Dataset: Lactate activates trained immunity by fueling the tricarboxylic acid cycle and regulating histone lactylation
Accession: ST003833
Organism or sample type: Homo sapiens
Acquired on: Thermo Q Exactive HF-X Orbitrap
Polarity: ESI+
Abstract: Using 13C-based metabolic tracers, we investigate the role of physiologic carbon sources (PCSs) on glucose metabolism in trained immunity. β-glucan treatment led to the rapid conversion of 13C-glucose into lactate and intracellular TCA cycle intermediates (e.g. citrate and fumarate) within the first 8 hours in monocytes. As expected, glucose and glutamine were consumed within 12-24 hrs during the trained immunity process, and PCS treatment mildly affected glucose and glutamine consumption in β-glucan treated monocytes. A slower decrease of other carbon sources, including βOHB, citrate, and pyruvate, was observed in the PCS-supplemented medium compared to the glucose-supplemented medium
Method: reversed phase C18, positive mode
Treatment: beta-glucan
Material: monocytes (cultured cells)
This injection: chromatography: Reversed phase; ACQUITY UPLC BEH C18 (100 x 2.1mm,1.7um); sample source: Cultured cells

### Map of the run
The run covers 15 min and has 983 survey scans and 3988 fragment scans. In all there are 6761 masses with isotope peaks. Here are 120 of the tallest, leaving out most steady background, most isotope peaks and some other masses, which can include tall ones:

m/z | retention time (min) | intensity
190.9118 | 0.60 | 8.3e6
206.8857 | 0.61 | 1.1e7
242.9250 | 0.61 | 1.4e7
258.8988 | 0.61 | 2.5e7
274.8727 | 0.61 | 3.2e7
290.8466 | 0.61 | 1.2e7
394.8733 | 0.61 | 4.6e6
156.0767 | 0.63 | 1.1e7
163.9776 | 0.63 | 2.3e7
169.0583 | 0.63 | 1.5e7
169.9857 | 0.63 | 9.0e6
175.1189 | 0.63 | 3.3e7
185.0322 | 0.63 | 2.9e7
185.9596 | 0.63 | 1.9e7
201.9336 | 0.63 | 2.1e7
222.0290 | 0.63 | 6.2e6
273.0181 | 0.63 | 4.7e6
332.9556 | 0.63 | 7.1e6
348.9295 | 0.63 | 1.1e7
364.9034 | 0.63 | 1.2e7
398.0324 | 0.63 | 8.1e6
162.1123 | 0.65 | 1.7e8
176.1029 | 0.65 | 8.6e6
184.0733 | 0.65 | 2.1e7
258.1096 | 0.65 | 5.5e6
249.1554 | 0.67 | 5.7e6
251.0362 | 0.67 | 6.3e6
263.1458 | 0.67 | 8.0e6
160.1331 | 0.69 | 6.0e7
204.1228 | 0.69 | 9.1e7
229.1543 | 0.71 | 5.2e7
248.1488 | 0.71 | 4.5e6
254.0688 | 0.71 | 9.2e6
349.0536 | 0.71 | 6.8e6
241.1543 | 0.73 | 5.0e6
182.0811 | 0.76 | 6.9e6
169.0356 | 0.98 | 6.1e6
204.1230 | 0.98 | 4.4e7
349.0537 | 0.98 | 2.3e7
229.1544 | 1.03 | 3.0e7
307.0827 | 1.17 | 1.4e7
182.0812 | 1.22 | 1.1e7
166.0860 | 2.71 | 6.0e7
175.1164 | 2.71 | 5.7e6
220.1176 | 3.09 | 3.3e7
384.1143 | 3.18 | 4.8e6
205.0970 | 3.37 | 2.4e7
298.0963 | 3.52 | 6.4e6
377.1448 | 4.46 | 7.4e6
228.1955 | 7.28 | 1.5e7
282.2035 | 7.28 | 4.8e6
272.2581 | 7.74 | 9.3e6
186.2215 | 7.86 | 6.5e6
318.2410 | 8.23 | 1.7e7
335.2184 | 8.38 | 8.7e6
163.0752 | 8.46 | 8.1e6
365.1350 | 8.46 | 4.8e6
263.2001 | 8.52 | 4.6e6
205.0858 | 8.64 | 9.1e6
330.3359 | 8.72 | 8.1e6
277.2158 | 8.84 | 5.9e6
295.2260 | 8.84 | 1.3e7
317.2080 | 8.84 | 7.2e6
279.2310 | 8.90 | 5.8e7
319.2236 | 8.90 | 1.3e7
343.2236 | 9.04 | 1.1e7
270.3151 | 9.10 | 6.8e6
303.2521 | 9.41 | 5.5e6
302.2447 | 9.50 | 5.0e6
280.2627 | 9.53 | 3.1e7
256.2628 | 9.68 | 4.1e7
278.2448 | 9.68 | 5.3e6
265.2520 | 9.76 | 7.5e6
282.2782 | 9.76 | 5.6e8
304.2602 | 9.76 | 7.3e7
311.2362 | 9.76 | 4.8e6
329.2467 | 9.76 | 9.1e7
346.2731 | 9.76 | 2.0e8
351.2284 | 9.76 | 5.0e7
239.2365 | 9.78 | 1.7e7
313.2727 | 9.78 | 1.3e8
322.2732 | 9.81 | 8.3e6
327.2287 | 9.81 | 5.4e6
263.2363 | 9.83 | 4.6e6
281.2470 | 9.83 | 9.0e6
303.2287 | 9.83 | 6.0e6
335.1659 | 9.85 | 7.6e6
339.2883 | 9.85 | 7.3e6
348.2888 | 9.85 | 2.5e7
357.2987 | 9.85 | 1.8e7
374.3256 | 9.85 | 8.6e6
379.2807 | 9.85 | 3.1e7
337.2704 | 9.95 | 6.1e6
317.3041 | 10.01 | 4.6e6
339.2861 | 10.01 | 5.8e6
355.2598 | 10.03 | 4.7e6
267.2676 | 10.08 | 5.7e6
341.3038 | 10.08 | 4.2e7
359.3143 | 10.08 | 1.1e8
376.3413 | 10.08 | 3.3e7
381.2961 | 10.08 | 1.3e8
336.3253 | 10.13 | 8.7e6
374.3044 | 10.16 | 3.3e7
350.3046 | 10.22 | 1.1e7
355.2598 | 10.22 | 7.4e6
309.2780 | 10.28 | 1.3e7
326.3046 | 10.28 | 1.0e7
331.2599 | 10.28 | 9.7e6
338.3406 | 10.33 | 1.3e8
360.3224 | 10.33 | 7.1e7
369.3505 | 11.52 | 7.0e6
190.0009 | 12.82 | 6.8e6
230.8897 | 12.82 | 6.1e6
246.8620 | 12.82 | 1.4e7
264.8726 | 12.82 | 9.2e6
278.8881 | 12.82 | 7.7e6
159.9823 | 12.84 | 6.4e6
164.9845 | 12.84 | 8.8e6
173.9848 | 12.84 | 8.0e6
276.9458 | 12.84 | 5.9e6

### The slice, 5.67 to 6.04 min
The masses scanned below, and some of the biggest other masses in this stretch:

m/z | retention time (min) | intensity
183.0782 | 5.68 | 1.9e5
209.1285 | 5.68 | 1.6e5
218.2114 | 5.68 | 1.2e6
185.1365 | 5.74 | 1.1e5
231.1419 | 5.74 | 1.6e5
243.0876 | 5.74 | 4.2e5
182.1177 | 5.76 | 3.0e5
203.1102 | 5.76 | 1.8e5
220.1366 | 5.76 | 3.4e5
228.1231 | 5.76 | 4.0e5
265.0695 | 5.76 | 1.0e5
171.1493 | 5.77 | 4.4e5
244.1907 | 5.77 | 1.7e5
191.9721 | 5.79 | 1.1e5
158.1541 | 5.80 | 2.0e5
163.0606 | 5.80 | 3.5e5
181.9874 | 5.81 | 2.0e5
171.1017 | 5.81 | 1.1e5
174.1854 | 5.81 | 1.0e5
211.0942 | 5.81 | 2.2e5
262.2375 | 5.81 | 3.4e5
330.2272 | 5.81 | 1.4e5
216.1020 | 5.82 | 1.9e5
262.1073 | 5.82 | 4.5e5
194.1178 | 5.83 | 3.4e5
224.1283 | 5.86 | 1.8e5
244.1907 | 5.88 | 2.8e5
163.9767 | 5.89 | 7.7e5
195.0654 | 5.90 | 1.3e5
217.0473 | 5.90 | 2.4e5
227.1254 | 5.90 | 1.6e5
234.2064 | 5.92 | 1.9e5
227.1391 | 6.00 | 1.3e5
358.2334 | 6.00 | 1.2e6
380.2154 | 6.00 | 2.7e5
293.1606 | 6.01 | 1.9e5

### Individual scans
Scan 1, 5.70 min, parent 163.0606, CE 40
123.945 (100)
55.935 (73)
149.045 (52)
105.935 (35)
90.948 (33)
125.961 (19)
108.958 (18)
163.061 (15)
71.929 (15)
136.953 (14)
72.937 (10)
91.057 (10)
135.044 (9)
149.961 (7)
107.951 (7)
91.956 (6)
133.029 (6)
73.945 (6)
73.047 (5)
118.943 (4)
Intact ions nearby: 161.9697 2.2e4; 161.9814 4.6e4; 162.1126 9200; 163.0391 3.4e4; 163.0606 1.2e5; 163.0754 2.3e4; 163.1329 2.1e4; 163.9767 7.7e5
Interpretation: Ion formula probably C6H11O5+. This ion alone may not settle the call. Some main peaks are unassigned, so the spectrum may be mixed. The spectrum may be mixed.

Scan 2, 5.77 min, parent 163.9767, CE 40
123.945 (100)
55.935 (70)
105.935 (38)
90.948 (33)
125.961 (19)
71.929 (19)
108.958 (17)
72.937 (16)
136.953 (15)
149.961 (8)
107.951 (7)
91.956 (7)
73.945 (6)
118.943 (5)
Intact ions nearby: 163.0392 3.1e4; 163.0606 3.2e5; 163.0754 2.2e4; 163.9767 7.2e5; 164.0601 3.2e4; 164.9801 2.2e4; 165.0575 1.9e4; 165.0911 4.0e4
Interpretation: Reads as inorganic or metal-containing ion.

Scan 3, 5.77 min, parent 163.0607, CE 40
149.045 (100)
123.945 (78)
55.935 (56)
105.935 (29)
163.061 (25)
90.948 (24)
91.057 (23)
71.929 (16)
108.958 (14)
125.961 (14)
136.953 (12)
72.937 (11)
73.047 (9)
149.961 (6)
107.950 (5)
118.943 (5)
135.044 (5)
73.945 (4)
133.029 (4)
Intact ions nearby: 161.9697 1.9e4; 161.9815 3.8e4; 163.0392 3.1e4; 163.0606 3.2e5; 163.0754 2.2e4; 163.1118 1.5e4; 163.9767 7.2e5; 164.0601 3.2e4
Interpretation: Ion formula probably C6H11O5+. This ion alone may not settle the call. Some main peaks are unassigned, so the spectrum may be mixed.

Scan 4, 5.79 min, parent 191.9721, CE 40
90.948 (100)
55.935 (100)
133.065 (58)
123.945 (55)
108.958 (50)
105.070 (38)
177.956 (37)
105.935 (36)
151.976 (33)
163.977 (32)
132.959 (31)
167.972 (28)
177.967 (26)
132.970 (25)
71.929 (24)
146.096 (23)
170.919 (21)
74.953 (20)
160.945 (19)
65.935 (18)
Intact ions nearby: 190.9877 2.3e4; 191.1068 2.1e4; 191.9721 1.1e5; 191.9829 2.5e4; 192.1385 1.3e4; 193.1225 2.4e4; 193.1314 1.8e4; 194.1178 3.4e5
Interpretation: Reads as inorganic or metal-containing ion.

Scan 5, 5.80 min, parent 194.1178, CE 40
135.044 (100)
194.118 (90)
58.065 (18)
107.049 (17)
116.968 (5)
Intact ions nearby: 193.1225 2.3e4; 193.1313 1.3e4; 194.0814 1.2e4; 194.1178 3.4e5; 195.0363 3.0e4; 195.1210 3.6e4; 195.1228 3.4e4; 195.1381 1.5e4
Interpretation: [M]+ of C11H16NO2; best candidate, uncertain: (4-carboxyphenyl)methyl-trimethylazanium, C[N+](C)(C)Cc1ccc(C(=O)O)cc1.
Ranked candidates for C11H16NO2 [M]+: (4-carboxyphenyl)methyl-trimethylazanium, C[N+](C)(C)Cc1ccc(C(=O)O)cc1 (0.57); (3-carboxyphenyl)methyl-trimethylazanium, C[N+](C)(C)Cc1cccc(C(=O)O)c1 (0.06); other (0.37)
Peak formulas, by exact mass: 194.118 = precursor; 135.044 = C8H7O2+ (C3H9N lost); 107.049 = C7H7O+ (C4H9NO lost); 58.065 = C3H8N+

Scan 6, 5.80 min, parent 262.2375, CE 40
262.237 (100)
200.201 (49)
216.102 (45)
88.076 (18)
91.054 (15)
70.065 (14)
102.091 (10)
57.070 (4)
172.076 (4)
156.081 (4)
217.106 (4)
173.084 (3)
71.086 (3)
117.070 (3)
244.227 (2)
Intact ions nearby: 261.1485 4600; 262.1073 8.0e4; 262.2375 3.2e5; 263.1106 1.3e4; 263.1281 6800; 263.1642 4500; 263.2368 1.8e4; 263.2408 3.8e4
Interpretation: Ion formula probably C14H32NO3+.
Ranked candidates: 2-[2-(2-hydroxyethoxy)ethyl-octylamino]ethanol, CCCCCCCCN(CCO)CCOCCO as [M+H]+ (0.15); 13-methoxytridecanoic acid, COCCCCCCCCCCCCC(=O)O as [M+NH4]+ (0.03); other (0.82)
Peak formulas, by exact mass: 262.237 = precursor; 244.227 = C14H30NO2+ (H2O lost); 200.201 = C12H26NO+ (C2H6O2 lost); 102.091 = C5H12NO+; 91.054 = C7H7+; 88.076 = C4H10NO+; 71.086 = C5H11+; 70.065 = C4H8N+; 57.070 = C4H9+

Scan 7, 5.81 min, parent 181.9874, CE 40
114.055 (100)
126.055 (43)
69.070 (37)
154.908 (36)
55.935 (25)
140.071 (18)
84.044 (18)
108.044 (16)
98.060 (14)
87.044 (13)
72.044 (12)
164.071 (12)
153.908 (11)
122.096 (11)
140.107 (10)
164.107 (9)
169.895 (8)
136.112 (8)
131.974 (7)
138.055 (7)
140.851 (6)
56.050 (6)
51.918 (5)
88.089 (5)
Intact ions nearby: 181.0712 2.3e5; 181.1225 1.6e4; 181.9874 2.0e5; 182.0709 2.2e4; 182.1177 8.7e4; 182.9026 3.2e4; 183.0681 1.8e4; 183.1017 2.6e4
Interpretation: Reads as inorganic or metal-containing ion. A better scan would help confirm this.

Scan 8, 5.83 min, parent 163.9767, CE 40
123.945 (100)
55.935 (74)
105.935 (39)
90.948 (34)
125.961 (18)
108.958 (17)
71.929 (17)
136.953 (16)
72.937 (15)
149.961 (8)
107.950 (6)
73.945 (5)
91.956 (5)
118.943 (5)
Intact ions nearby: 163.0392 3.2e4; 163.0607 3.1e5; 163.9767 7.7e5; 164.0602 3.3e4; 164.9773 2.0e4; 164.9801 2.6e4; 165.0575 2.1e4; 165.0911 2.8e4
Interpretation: Reads as inorganic or metal-containing ion.

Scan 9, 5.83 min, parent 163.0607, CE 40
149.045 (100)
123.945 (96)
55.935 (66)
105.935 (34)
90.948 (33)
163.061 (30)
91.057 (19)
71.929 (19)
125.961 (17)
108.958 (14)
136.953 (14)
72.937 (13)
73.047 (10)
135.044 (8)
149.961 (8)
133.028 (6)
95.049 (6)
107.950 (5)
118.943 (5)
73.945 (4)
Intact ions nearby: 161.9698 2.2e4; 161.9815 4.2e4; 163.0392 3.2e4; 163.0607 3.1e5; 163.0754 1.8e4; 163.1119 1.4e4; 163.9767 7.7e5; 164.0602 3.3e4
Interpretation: Ion formula probably C6H11O5+. This ion alone may not settle the call. Some main peaks are unassigned, so the spectrum may be mixed.

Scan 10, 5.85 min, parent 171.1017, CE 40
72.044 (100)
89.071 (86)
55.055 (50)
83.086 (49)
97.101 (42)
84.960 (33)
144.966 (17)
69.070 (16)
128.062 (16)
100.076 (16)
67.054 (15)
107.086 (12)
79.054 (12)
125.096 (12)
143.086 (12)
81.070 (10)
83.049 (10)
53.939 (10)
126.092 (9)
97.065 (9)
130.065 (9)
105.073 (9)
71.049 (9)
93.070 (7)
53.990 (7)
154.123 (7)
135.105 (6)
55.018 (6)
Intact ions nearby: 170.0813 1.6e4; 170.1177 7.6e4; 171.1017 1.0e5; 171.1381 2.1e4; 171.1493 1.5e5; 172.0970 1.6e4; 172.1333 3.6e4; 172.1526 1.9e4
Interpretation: The ion is C9H15O3+. The spectrum may be mixed.

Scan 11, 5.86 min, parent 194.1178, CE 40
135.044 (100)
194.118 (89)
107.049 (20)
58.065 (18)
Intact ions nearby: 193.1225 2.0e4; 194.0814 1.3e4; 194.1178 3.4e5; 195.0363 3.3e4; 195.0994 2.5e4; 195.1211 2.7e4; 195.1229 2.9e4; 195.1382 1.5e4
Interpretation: [M]+ of C11H16NO2; best candidate, uncertain: (4-carboxyphenyl)methyl-trimethylazanium, C[N+](C)(C)Cc1ccc(C(=O)O)cc1.
Ranked candidates for C11H16NO2 [M]+: (4-carboxyphenyl)methyl-trimethylazanium, C[N+](C)(C)Cc1ccc(C(=O)O)cc1 (0.58); (3-carboxyphenyl)methyl-trimethylazanium, C[N+](C)(C)Cc1cccc(C(=O)O)c1 (0.06); other (0.36)
Peak formulas, by exact mass: 194.118 = precursor; 135.044 = C8H7O2+ (C3H9N lost); 107.049 = C7H7O+ (C4H9NO lost); 58.065 = C3H8N+

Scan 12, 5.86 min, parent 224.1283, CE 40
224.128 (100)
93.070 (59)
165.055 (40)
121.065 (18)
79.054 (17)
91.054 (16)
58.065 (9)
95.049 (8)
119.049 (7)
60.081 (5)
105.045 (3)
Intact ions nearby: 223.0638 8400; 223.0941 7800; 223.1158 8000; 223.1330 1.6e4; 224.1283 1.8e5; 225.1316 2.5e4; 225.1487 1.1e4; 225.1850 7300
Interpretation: The ion is C12H18NO3+.
Ranked candidates for C12H18NO3 [M]+: tyrosine betaine, C[N+](C)(C)C(Cc1ccc(O)cc1)C(=O)O (0.10); C[N+](C)(C)CC(OC(=O)O)c1ccccc1 (in silico) (0.05); other (0.85)
Peak formulas, by exact mass: 224.128 = precursor; 165.055 = C9H9O3+ (C3H9N lost); 121.065 = C8H9O+; 119.049 = C8H7O+; 95.049 = C6H7O+; 93.070 = C7H9+; 91.054 = C7H7+; 79.054 = C6H7+; 60.081 = C3H10N+; 58.065 = C3H8N+

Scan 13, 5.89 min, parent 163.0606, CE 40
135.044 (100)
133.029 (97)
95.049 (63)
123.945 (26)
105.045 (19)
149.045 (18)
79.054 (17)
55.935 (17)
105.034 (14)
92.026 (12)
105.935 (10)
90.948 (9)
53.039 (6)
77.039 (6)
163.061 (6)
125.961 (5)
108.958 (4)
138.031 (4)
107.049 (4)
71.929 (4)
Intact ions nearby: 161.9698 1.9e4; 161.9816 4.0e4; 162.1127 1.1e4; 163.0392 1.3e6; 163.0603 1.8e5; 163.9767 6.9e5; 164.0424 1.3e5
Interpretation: Ion formula probably C6H11O5+. This ion alone may not settle the call. The spectrum may be mixed.

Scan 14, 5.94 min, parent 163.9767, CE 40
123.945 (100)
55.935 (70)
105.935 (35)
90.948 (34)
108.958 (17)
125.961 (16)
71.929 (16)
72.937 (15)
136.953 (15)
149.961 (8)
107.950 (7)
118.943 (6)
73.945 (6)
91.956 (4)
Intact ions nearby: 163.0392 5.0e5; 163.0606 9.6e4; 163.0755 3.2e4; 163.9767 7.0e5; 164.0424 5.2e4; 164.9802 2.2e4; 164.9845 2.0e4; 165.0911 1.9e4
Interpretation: Reads as inorganic or metal-containing ion.

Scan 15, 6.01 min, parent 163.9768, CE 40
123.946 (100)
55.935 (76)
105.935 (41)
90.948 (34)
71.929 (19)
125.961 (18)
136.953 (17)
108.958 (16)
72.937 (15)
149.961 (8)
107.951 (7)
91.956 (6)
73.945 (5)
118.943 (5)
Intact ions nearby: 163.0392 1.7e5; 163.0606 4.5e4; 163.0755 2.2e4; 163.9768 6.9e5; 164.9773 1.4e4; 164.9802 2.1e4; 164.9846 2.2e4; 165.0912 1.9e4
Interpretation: Reads as inorganic or metal-containing ion.

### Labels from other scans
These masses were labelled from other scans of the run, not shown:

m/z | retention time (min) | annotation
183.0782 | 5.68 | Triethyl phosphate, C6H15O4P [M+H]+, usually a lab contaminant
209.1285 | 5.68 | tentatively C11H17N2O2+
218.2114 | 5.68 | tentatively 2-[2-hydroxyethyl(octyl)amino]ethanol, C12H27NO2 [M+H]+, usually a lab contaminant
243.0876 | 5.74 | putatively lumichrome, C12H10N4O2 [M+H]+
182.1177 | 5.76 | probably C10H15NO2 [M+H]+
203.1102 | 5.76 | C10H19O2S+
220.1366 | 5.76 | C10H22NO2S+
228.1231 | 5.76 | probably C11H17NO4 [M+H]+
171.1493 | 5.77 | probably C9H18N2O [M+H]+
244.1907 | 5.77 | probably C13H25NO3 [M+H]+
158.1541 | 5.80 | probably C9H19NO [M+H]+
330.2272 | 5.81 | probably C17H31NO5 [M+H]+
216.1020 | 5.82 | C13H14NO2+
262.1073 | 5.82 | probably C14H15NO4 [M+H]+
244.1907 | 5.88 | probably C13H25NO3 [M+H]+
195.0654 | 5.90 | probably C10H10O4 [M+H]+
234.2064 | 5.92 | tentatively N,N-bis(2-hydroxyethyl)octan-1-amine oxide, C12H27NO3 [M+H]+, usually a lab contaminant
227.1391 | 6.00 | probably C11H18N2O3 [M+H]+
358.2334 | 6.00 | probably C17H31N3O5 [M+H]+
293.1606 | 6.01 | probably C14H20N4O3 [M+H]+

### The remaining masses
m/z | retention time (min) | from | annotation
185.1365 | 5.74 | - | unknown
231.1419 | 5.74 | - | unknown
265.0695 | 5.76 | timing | probably [M+Na]+ of the molecule that gives 243.0876 (putatively lumichrome)
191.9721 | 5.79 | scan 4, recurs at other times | probably an inorganic or metal-containing ion (perhaps background, or a peak's tail)
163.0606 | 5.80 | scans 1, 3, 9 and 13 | tentatively C6H11O5+ (the spectrum may be mixed)
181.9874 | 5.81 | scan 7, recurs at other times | probably an inorganic or metal-containing ion (perhaps background, or a peak's tail)
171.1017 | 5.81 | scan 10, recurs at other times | probably C9H15O3+ (the spectrum may be mixed) (perhaps background, or a peak's tail)
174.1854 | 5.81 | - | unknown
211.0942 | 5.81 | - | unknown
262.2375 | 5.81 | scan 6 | tentatively C14H32NO3+
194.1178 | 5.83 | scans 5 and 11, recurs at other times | tentatively (4-carboxyphenyl)methyl-trimethylazanium, C11H16NO2 [M]+, usually a lab contaminant (perhaps background, or a peak's tail)
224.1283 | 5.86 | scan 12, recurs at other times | C12H18NO3+ (perhaps background, or a peak's tail)
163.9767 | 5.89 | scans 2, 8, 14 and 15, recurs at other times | probably an inorganic or metal-containing ion (perhaps background, or a peak's tail)
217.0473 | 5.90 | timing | probably [M+Na]+ of the molecule that gives 195.0654 (C10H10O4)
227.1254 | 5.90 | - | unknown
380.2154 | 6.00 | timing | probably [M+Na]+ of the molecule that gives 358.2334 (C17H31N3O5)

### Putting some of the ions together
- At 5.74 min, 2 masses probably come from one molecule, putatively lumichrome (C12H10N4O2): 243.0876 [M+H]+ and 265.0695 [M+Na]+.
- At 5.90 min, 2 masses probably come from one molecule, C10H10O4: 195.0654 [M+H]+ and 217.0473 [M+Na]+.
- At 6.00 min, 2 masses probably come from one molecule, C17H31N3O5: 358.2334 [M+H]+ and 380.2154 [M+Na]+.